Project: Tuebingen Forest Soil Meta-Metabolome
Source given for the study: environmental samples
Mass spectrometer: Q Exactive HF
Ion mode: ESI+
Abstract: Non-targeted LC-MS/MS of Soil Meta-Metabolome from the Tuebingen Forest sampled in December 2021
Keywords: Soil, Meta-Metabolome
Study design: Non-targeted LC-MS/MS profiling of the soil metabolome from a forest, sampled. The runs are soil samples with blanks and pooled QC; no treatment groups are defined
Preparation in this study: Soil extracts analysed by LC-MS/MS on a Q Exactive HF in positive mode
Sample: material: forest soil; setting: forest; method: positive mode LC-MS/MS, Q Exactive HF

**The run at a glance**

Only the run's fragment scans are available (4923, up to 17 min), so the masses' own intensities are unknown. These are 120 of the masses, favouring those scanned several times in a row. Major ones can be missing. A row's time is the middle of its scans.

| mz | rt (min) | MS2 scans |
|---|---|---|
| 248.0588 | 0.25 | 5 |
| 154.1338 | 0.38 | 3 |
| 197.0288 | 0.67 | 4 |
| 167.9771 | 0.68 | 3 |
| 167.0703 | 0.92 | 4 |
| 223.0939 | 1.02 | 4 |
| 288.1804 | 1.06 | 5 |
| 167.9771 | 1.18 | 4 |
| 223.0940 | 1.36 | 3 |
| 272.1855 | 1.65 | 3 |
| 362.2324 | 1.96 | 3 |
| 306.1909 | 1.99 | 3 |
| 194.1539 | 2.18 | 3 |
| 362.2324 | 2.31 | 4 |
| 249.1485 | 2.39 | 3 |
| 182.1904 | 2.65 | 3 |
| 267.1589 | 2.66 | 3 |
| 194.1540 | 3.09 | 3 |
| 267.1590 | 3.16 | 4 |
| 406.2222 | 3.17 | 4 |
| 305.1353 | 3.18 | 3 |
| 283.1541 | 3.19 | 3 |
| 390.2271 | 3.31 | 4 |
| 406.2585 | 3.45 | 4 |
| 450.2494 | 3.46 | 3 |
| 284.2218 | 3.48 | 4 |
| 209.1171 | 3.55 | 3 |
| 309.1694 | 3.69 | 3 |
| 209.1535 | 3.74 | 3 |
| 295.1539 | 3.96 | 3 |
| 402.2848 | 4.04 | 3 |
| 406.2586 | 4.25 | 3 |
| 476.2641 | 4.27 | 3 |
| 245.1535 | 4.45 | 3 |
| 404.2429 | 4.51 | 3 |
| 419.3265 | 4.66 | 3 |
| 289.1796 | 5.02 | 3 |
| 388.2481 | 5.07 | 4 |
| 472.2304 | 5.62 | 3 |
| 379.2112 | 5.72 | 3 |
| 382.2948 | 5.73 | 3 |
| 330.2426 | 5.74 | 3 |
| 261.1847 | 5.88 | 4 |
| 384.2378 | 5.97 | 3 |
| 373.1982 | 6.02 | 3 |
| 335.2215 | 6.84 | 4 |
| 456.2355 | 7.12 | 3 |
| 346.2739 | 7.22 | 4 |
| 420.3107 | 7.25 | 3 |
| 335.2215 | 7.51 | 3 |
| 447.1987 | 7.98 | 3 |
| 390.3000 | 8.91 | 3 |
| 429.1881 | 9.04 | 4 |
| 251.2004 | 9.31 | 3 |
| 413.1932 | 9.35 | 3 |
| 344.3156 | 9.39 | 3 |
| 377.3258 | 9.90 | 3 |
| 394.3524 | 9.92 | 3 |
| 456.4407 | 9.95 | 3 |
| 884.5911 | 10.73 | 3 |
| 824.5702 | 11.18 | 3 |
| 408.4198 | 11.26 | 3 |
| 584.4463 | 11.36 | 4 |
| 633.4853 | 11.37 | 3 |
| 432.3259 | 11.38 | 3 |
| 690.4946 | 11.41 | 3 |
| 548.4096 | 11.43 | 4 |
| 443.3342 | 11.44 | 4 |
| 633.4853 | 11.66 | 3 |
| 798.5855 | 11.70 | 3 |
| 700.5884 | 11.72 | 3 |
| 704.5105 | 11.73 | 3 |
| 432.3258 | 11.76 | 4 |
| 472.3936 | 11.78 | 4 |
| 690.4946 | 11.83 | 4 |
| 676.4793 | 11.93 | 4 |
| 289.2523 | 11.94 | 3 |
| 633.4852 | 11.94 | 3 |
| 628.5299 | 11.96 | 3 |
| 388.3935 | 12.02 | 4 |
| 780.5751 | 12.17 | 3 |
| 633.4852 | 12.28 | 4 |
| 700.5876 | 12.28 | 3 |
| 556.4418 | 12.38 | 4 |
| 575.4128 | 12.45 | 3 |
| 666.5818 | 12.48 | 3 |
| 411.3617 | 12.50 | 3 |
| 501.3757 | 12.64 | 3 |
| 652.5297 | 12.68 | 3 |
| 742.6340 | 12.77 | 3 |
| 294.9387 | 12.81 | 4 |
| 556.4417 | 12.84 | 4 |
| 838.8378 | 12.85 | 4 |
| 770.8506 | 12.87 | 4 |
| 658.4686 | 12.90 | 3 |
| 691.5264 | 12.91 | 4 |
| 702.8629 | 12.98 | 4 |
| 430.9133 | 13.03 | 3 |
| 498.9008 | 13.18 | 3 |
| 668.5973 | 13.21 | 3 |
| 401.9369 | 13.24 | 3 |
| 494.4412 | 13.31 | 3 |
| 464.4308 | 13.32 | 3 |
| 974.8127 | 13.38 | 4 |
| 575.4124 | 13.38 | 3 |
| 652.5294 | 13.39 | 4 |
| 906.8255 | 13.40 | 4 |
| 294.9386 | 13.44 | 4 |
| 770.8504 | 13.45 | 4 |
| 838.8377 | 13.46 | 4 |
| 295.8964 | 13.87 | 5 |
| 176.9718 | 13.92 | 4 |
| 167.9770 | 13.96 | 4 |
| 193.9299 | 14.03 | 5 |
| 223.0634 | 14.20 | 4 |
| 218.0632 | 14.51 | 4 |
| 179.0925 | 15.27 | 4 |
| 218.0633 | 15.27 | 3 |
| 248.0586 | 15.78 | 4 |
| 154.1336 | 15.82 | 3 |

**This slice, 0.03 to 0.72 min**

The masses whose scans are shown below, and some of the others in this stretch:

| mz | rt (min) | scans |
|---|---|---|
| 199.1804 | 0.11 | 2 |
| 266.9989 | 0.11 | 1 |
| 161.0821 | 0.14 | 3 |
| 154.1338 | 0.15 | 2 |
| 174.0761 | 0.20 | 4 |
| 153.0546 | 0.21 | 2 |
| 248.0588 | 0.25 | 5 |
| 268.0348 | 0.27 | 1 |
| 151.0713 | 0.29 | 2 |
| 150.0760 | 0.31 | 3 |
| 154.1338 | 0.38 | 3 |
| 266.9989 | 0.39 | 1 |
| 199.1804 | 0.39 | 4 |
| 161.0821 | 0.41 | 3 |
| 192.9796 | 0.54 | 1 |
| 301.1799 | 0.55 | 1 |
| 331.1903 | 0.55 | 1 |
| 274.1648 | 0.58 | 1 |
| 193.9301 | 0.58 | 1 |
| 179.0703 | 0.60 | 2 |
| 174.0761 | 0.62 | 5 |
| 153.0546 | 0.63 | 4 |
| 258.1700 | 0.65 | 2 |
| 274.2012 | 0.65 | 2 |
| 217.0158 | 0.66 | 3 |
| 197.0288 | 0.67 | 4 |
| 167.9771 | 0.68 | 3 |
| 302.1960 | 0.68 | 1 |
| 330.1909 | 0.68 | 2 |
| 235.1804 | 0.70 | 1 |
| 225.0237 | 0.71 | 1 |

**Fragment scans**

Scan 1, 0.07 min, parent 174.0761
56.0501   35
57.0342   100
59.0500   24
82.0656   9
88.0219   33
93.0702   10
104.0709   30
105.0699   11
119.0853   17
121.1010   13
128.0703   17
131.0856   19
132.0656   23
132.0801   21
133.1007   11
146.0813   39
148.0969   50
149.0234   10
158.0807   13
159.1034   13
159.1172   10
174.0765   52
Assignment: The ion is C7H12NO4+.
Peak formulas, by exact mass:
56.0501: C3H6N+ loss of C4H6O4
57.0342: C3H5O+ loss of C4H7NO3
59.0500: C3H7O+ loss of C4H5NO3
82.0656: C5H8N+ loss of C2H4O4
104.0709: C4H10NO2+ loss of C3H2O2
128.0703: C6H10NO2+ loss of CH2O2
132.0656: C5H10NO3+ loss of C2H2O
146.0813: C6H12NO3+ loss of CO
174.0765: C7H12NO4+ precursor
Possible structures for C7H11NO4 [M+H]+ (probability):
2-(2-oxobutanoylamino)propanoic acid, CCC(=O)C(=O)NC(C)C(=O)O 0.12
none of these 0.88

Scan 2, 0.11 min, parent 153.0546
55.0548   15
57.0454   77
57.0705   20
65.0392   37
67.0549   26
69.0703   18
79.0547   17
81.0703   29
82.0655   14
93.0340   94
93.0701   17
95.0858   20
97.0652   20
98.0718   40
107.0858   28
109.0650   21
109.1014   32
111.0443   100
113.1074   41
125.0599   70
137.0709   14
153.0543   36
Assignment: The ion is C8H9O3+.
Peak formulas, by exact mass:
55.0548: C4H7+ loss of C4H2O3
65.0392: C5H5+ loss of C3H4O3
67.0549: C5H7+ loss of C3H2O3
69.0703: C5H9+ loss of C3O3
79.0547: C6H7+ loss of C2H2O3
81.0703: C6H9+ loss of C2O3
93.0340: C6H5O+ loss of C2H4O2
97.0652: C6H9O+ loss of C2O2
109.0650: C7H9O+ loss of CO2
111.0443: C6H7O2+ loss of C2H2O
125.0599: C7H9O2+ loss of CO
153.0543: C8H9O3+ precursor

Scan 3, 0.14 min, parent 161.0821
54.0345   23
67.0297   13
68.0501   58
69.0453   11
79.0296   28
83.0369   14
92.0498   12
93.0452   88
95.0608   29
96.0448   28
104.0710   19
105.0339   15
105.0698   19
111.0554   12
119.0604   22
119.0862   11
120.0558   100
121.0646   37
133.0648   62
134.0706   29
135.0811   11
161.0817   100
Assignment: The ion is C8H9N4+.
Peak formulas, by exact mass:
54.0345: C3H4N+ loss of C5H5N3
67.0297: C3H3N2+ loss of C5H6N2
68.0501: C4H6N+ loss of C4H3N3
69.0453: C3H5N2+ loss of C5H4N2
79.0296: C4H3N2+ loss of C4H6N2
92.0498: C6H6N+ loss of C2H3N3
93.0452: C5H5N2+ loss of C3H4N2
95.0608: C5H7N2+ loss of C3H2N2
119.0604: C7H7N2+ loss of CH2N2
120.0558: C6H6N3+ loss of C2H3N
121.0646: C6H7N3+•
161.0817: C8H9N4+ precursor

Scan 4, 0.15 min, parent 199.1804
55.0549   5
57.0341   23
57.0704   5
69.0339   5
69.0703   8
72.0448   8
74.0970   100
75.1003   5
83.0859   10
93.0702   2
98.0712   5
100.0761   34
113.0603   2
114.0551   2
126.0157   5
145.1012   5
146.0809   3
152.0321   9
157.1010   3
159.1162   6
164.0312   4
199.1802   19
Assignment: Likely formula C11H22N2O ([M+H]+, ion C11H23N2O+). Class: Organic carbonic acids and derivatives.
Peak formulas, by exact mass:
55.0549: C4H7+ loss of C7H16N2O
57.0341: C3H5O+ loss of C8H18N2
57.0704: C4H9+ loss of C7H14N2O
69.0339: C4H5O+ loss of C7H18N2
69.0703: C5H9+ loss of C6H14N2O
72.0448: C3H6NO+ loss of C8H17N
74.0970: C4H12N+ loss of C7H11NO
83.0859: C6H11+ loss of C5H12N2O
100.0761: C5H10NO+ loss of C6H13N
199.1802: C11H23N2O+ precursor
Possible structures for C11H22N2O [M+H]+ (probability):
3-cyclohexyl-1,1-diethylurea, CCN(CC)C(=O)NC1CCCCC1 0.20
none of these 0.80

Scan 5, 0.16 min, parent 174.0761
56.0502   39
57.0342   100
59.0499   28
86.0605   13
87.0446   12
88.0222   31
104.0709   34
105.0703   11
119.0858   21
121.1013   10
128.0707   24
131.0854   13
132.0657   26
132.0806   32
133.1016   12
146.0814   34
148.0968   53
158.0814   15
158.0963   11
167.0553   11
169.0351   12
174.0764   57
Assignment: The ion is C7H12NO4+.
Peak formulas, by exact mass:
56.0502: C3H6N+ loss of C4H6O4
57.0342: C3H5O+ loss of C4H7NO3
59.0499: C3H7O+ loss of C4H5NO3
86.0605: C4H8NO+ loss of C3H4O3
87.0446: C4H7O2+ loss of C3H5NO2
104.0709: C4H10NO2+ loss of C3H2O2
128.0707: C6H10NO2+ loss of CH2O2
132.0657: C5H10NO3+ loss of C2H2O
146.0814: C6H12NO3+ loss of CO
174.0764: C7H12NO4+ precursor
Possible structures for C7H11NO4 [M+H]+ (probability):
2-(2-oxobutanoylamino)propanoic acid, CCC(=O)C(=O)NC(C)C(=O)O 0.12
none of these 0.88

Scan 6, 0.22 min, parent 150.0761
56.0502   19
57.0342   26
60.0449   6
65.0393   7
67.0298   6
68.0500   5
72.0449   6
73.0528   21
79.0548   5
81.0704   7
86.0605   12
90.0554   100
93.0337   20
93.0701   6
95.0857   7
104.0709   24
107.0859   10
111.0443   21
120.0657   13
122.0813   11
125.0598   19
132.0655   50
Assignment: The ion is C5H12NO4+.
Peak formulas, by exact mass:
56.0502: C3H6N+ loss of C2H6O4
57.0342: C3H5O+ loss of C2H7NO3
60.0449: C2H6NO+ loss of C3H6O3
68.0500: C4H6N+
72.0449: C3H6NO+ loss of C2H6O3
86.0605: C4H8NO+ loss of CH2O2 + H2O
90.0554: C3H8NO2+ loss of C2H4O2
104.0709: C4H10NO2+ loss of CH2O2
120.0657: C4H10NO3+ loss of CH2O
122.0813: C4H12NO3+ loss of CO
132.0655: C5H10NO3+ loss of H2O

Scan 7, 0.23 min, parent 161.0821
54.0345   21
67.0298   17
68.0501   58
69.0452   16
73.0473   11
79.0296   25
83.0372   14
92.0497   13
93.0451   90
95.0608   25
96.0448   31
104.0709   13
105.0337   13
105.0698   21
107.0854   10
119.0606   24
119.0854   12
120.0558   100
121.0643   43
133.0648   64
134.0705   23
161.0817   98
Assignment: The ion is C8H9N4+.
Peak formulas, by exact mass:
54.0345: C3H4N+ loss of C5H5N3
67.0298: C3H3N2+ loss of C5H6N2
68.0501: C4H6N+ loss of C4H3N3
69.0452: C3H5N2+ loss of C5H4N2
79.0296: C4H3N2+ loss of C4H6N2
92.0497: C6H6N+ loss of C2H3N3
93.0451: C5H5N2+ loss of C3H4N2
95.0608: C5H7N2+ loss of C3H2N2
119.0606: C7H7N2+ loss of CH2N2
120.0558: C6H6N3+ loss of C2H3N
121.0643: C6H7N3+•
161.0817: C8H9N4+ precursor

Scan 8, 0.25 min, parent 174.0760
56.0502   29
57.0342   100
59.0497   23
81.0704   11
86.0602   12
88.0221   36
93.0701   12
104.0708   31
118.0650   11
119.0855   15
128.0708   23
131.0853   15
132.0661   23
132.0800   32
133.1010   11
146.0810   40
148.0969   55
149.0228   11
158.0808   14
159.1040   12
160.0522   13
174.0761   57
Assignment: The ion is C7H12NO4+.
Peak formulas, by exact mass:
56.0502: C3H6N+ loss of C4H6O4
57.0342: C3H5O+ loss of C4H7NO3
59.0497: C3H7O+ loss of C4H5NO3
81.0704: C6H9+ loss of CH3NO4
86.0602: C4H8NO+ loss of C3H4O3
104.0708: C4H10NO2+ loss of C3H2O2
128.0708: C6H10NO2+ loss of CH2O2
132.0661: C5H10NO3+ loss of C2H2O
146.0810: C6H12NO3+ loss of CO
174.0761: C7H12NO4+ precursor
Possible structures for C7H11NO4 [M+H]+ (probability):
2-(2-oxobutanoylamino)propanoic acid, CCC(=O)C(=O)NC(C)C(=O)O 0.12
none of these 0.88

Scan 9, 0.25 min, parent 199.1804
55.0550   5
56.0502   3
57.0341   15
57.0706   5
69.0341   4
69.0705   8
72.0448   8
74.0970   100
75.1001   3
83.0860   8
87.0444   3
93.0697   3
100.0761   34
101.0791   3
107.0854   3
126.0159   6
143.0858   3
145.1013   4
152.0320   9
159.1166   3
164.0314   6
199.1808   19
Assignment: Likely formula C11H22N2O ([M+H]+, ion C11H23N2O+). Class: Organic carbonic acids and derivatives.
Peak formulas, by exact mass:
55.0550: C4H7+ loss of C7H16N2O
57.0341: C3H5O+ loss of C8H18N2
57.0706: C4H9+ loss of C7H14N2O
69.0705: C5H9+ loss of C6H14N2O
72.0448: C3H6NO+ loss of C8H17N
74.0970: C4H12N+ loss of C7H11NO
83.0860: C6H11+ loss of C5H12N2O
100.0761: C5H10NO+ loss of C6H13N
199.1808: C11H23N2O+ precursor
Possible structures for C11H22N2O [M+H]+ (probability):
3-cyclohexyl-1,1-diethylurea, CCN(CC)C(=O)NC1CCCCC1 0.20
none of these 0.80

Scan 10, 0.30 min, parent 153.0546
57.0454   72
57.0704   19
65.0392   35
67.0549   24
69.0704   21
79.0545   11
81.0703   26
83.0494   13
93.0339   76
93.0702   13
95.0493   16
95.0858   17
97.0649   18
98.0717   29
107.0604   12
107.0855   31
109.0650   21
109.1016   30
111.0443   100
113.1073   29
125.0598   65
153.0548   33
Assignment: The ion is C8H9O3+.
Peak formulas, by exact mass:
65.0392: C5H5+ loss of C3H4O3
67.0549: C5H7+ loss of C3H2O3
69.0704: C5H9+ loss of C3O3
79.0545: C6H7+ loss of C2H2O3
81.0703: C6H9+ loss of C2O3
83.0494: C5H7O+ loss of C3H2O2
93.0339: C6H5O+ loss of C2H4O2
95.0493: C6H7O+ loss of C2H2O2
97.0649: C6H9O+ loss of C2O2
109.0650: C7H9O+ loss of CO2
111.0443: C6H7O2+ loss of C2H2O
125.0598: C7H9O2+ loss of CO
153.0548: C8H9O3+ precursor

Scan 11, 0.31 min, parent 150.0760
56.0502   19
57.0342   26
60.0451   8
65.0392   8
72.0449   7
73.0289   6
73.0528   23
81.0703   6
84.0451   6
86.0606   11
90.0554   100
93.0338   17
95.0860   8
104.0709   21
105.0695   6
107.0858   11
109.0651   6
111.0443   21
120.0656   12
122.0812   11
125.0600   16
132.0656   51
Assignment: The ion is C5H12NO4+.
Peak formulas, by exact mass:
56.0502: C3H6N+ loss of C2H6O4
57.0342: C3H5O+ loss of C2H7NO3
60.0451: C2H6NO+ loss of C3H6O3
72.0449: C3H6NO+ loss of C2H6O3
73.0289: C3H5O2+ loss of C2H7NO2
84.0451: C4H6NO+
86.0606: C4H8NO+ loss of CH2O2 + H2O
90.0554: C3H8NO2+ loss of C2H4O2
104.0709: C4H10NO2+ loss of CH2O2
120.0656: C4H10NO3+ loss of CH2O
122.0812: C4H12NO3+ loss of CO
132.0656: C5H10NO3+ loss of H2O

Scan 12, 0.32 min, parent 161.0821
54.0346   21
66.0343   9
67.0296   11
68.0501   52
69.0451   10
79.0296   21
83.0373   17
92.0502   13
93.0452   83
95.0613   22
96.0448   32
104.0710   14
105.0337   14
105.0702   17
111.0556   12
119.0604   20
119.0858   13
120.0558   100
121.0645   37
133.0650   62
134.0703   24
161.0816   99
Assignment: The ion is C8H9N4+.
Peak formulas, by exact mass:
54.0346: C3H4N+ loss of C5H5N3
66.0343: C4H4N+ loss of C4H5N3
67.0296: C3H3N2+ loss of C5H6N2
68.0501: C4H6N+ loss of C4H3N3
69.0451: C3H5N2+ loss of C5H4N2
79.0296: C4H3N2+ loss of C4H6N2
92.0502: C6H6N+ loss of C2H3N3
93.0452: C5H5N2+ loss of C3H4N2
95.0613: C5H7N2+ loss of C3H2N2
119.0604: C7H7N2+ loss of CH2N2
120.0558: C6H6N3+ loss of C2H3N
121.0645: C6H7N3+•
161.0816: C8H9N4+ precursor

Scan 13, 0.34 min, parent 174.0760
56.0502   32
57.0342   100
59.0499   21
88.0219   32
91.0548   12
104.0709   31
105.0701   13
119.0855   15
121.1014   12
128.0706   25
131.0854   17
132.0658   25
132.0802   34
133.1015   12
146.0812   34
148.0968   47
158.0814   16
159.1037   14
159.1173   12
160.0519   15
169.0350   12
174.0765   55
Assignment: The ion is C7H12NO4+.
Peak formulas, by exact mass:
56.0502: C3H6N+ loss of C4H6O4
57.0342: C3H5O+ loss of C4H7NO3
59.0499: C3H7O+ loss of C4H5NO3
104.0709: C4H10NO2+ loss of C3H2O2
128.0706: C6H10NO2+ loss of CH2O2
132.0658: C5H10NO3+ loss of C2H2O
146.0812: C6H12NO3+ loss of CO
174.0765: C7H12NO4+ precursor
Possible structures for C7H11NO4 [M+H]+ (probability):
2-(2-oxobutanoylamino)propanoic acid, CCC(=O)C(=O)NC(C)C(=O)O 0.12
none of these 0.88

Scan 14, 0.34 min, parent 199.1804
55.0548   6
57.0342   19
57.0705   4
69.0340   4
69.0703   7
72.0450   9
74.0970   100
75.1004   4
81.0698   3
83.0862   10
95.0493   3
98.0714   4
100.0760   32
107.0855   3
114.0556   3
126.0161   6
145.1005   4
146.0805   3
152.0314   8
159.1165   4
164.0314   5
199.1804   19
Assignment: Likely formula C11H22N2O ([M+H]+, ion C11H23N2O+). Class: Organic carbonic acids and derivatives.
Peak formulas, by exact mass:
55.0548: C4H7+ loss of C7H16N2O
57.0342: C3H5O+ loss of C8H18N2
69.0340: C4H5O+ loss of C7H18N2
69.0703: C5H9+ loss of C6H14N2O
72.0450: C3H6NO+ loss of C8H17N
74.0970: C4H12N+ loss of C7H11NO
83.0862: C6H11+ loss of C5H12N2O
100.0760: C5H10NO+ loss of C6H13N
199.1804: C11H23N2O+ precursor
Possible structures for C11H22N2O [M+H]+ (probability):
3-cyclohexyl-1,1-diethylurea, CCN(CC)C(=O)NC1CCCCC1 0.20
none of these 0.80

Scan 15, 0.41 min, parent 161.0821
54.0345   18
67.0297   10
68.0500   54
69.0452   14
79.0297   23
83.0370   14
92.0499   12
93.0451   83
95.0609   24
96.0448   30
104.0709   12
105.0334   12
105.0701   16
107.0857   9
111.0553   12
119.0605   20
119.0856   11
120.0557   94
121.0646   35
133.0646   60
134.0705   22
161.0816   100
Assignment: The ion is C8H9N4+.
Peak formulas, by exact mass:
54.0345: C3H4N+ loss of C5H5N3
67.0297: C3H3N2+ loss of C5H6N2
68.0500: C4H6N+ loss of C4H3N3
69.0452: C3H5N2+ loss of C5H4N2
79.0297: C4H3N2+ loss of C4H6N2
92.0499: C6H6N+ loss of C2H3N3
93.0451: C5H5N2+ loss of C3H4N2
95.0609: C5H7N2+ loss of C3H2N2
119.0605: C7H7N2+ loss of CH2N2
120.0557: C6H6N3+ loss of C2H3N
121.0646: C6H7N3+•
133.0646: C7H7N3+•
161.0816: C8H9N4+ precursor

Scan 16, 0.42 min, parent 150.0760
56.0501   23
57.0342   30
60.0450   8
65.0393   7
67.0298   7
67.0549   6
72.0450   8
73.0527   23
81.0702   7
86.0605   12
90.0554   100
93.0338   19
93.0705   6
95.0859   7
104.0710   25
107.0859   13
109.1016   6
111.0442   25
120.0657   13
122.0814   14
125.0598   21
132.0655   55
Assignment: The ion is C5H12NO4+.
Peak formulas, by exact mass:
56.0501: C3H6N+ loss of C2H6O4
57.0342: C3H5O+ loss of C2H7NO3
60.0450: C2H6NO+ loss of C3H6O3
72.0450: C3H6NO+ loss of C2H6O3
86.0605: C4H8NO+ loss of CH2O2 + H2O
90.0554: C3H8NO2+ loss of C2H4O2
104.0710: C4H10NO2+ loss of CH2O2
120.0657: C4H10NO3+ loss of CH2O
122.0814: C4H12NO3+ loss of CO
132.0655: C5H10NO3+ loss of H2O

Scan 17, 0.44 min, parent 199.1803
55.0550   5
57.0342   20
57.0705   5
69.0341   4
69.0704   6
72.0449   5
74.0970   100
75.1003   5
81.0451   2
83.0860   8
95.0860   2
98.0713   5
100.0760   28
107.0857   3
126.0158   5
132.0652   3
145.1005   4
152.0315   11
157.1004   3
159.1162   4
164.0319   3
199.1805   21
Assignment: Likely formula C11H22N2O ([M+H]+, ion C11H23N2O+). Class: Organic carbonic acids and derivatives.
Peak formulas, by exact mass:
55.0550: C4H7+ loss of C7H16N2O
57.0342: C3H5O+ loss of C8H18N2
57.0705: C4H9+ loss of C7H14N2O
69.0704: C5H9+ loss of C6H14N2O
72.0449: C3H6NO+ loss of C8H17N
74.0970: C4H12N+ loss of C7H11NO
83.0860: C6H11+ loss of C5H12N2O
100.0760: C5H10NO+ loss of C6H13N
199.1805: C11H23N2O+ precursor
Possible structures for C11H22N2O [M+H]+ (probability):
3-cyclohexyl-1,1-diethylurea, CCN(CC)C(=O)NC1CCCCC1 0.20
none of these 0.80

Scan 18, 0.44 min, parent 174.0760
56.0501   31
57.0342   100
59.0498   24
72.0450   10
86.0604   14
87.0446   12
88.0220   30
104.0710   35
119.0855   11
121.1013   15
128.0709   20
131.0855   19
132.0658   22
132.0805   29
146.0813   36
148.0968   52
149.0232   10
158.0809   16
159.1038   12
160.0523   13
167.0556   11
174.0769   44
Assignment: The ion is C7H12NO4+.
Peak formulas, by exact mass:
56.0501: C3H6N+ loss of C4H6O4
57.0342: C3H5O+ loss of C4H7NO3
59.0498: C3H7O+ loss of C4H5NO3
72.0450: C3H6NO+ loss of C4H6O3
86.0604: C4H8NO+ loss of C3H4O3
87.0446: C4H7O2+ loss of C3H5NO2
104.0710: C4H10NO2+ loss of C3H2O2
128.0709: C6H10NO2+ loss of CH2O2
132.0658: C5H10NO3+ loss of C2H2O
146.0813: C6H12NO3+ loss of CO
174.0769: C7H12NO4+ precursor
Possible structures for C7H11NO4 [M+H]+ (probability):
2-(2-oxobutanoylamino)propanoic acid, CCC(=O)C(=O)NC(C)C(=O)O 0.12
none of these 0.88

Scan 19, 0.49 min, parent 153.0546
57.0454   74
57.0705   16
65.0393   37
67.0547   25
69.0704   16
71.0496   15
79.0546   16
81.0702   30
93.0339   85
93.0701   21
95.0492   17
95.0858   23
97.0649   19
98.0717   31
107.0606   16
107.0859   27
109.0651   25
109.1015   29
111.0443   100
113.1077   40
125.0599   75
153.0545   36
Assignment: The ion is C8H9O3+.
Peak formulas, by exact mass:
65.0393: C5H5+ loss of C3H4O3
67.0547: C5H7+ loss of C3H2O3
69.0704: C5H9+ loss of C3O3
71.0496: C4H7O+ loss of C4H2O2
79.0546: C6H7+ loss of C2H2O3
81.0702: C6H9+ loss of C2O3
93.0339: C6H5O+ loss of C2H4O2
95.0492: C6H7O+ loss of C2H2O2
97.0649: C6H9O+ loss of C2O2
109.0651: C7H9O+ loss of CO2
111.0443: C6H7O2+ loss of C2H2O
125.0599: C7H9O2+ loss of CO
153.0545: C8H9O3+ precursor

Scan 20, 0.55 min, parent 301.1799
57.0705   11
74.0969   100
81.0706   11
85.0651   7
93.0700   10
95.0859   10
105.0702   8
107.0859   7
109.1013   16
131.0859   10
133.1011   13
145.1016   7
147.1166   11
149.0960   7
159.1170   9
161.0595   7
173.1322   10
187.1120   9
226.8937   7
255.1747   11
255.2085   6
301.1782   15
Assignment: Precursor loses CH2O2 to 255.1747. Fragments with one fitting formula: 149.0960 C10H13O+, 109.1013 C8H13+, 107.0859 C8H11+, 105.0702 C8H9+, 95.0859 C7H11+, 93.0700 C7H9+, 85.0651 C5H9O+, 74.0969 C4H12N+.

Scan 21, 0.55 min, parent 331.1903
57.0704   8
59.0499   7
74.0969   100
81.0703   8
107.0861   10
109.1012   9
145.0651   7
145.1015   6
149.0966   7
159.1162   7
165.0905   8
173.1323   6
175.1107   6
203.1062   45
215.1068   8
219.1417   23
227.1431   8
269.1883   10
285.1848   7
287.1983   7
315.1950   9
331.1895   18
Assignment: Likely formula C20H26O4 ([M+H]+, ion C20H27O4+). Much of the strong signal is not assigned to this ion.

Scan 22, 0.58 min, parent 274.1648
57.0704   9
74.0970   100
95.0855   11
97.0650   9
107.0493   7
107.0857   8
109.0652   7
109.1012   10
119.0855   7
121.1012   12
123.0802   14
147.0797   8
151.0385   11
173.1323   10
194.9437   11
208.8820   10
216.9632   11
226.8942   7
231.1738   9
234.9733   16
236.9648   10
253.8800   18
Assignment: Tentative composition C13H24NO5+.
Peak formulas, by exact mass:
57.0704: C4H9+
74.0970: C4H12N+
95.0855: C7H11+ loss of C6H13NO5
97.0650: C6H9O+ loss of C7H15NO4
107.0493: C7H7O+
107.0857: C8H11+ loss of C5H13NO5
109.0652: C7H9O+ loss of C6H15NO4
109.1012: C8H13+ loss of C5H11NO5
119.0855: C9H11+
123.0802: C8H11O+ loss of C5H13NO4

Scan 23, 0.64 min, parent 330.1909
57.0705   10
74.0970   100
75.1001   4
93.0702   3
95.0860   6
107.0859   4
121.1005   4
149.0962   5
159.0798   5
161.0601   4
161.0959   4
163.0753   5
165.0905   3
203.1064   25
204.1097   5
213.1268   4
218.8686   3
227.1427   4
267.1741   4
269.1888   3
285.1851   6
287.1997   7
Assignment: Tentative composition C16H28NO6+.
Peak formulas, by exact mass:
57.0705: C4H9+
74.0970: C4H12N+
95.0860: C7H11+
149.0962: C10H13O+ loss of C6H15NO5
159.0798: C11H11O+
161.0601: C10H9O2+
161.0959: C11H13O+
163.0753: C10H11O2+
203.1064: C13H15O2+
213.1268: C15H17O+

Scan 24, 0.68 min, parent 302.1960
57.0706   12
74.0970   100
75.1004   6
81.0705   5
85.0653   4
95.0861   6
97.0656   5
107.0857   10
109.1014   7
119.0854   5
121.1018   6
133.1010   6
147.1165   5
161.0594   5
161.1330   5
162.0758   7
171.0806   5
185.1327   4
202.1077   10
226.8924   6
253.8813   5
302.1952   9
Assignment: The ion is C15H28NO5+.
Peak formulas, by exact mass:
57.0706: C4H9+
81.0705: C6H9+
85.0653: C5H9O+
95.0861: C7H11+
97.0656: C6H9O+
107.0857: C8H11+ loss of C7H17NO5
109.1014: C8H13+ loss of C7H15NO5
119.0854: C9H11+
161.0594: C10H9O2+
161.1330: C12H17+
162.0758: C6H12NO4+ loss of C9H16O
171.0806: C12H11O+
185.1327: C14H17+
202.1077: C9H16NO4+ loss of C6H12O
302.1952: C15H28NO5+ precursor

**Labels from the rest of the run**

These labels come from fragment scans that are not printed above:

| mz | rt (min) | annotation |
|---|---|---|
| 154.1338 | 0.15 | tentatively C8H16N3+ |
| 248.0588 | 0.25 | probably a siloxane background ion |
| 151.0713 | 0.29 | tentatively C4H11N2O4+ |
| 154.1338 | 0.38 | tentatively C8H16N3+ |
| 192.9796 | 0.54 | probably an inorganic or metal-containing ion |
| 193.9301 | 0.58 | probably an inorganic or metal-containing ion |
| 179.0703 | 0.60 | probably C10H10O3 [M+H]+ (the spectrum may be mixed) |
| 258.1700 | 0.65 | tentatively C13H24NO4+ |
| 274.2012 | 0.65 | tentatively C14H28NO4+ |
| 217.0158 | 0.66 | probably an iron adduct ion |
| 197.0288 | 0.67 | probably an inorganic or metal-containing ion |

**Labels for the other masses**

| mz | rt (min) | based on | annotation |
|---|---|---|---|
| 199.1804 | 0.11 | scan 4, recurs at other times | probably C11H22N2O [M+H]+ (perhaps background, or a peak's tail) |
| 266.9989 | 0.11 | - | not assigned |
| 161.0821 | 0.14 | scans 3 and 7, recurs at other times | C8H9N4+ (perhaps background, or a peak's tail) |
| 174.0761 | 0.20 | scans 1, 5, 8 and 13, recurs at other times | C7H12NO4+ (perhaps background, or a peak's tail) |
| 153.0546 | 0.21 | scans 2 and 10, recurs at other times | C8H9O3+ (perhaps background, or a peak's tail) |
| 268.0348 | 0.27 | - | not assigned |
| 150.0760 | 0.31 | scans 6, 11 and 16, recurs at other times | C5H12NO4+ (perhaps background, or a peak's tail) |
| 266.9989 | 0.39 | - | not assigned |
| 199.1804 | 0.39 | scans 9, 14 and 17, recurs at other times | probably C11H22N2O [M+H]+ (perhaps background, or a peak's tail) |
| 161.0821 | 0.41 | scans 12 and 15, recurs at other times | C8H9N4+ (perhaps background, or a peak's tail) |
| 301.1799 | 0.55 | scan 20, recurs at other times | not assigned (perhaps background, or a peak's tail) |
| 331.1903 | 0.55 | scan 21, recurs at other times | probably C20H26O4 [M+H]+ (the spectrum may be mixed) (perhaps background, or a peak's tail) |
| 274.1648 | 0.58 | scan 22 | tentatively C13H24NO5+ |
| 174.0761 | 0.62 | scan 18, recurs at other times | C7H12NO4+ (perhaps background, or a peak's tail) |
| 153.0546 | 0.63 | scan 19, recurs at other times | C8H9O3+ (perhaps background, or a peak's tail) |
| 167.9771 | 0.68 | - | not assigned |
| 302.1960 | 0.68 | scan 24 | C15H28NO5+ |
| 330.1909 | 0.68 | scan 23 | tentatively C16H28NO6+ |
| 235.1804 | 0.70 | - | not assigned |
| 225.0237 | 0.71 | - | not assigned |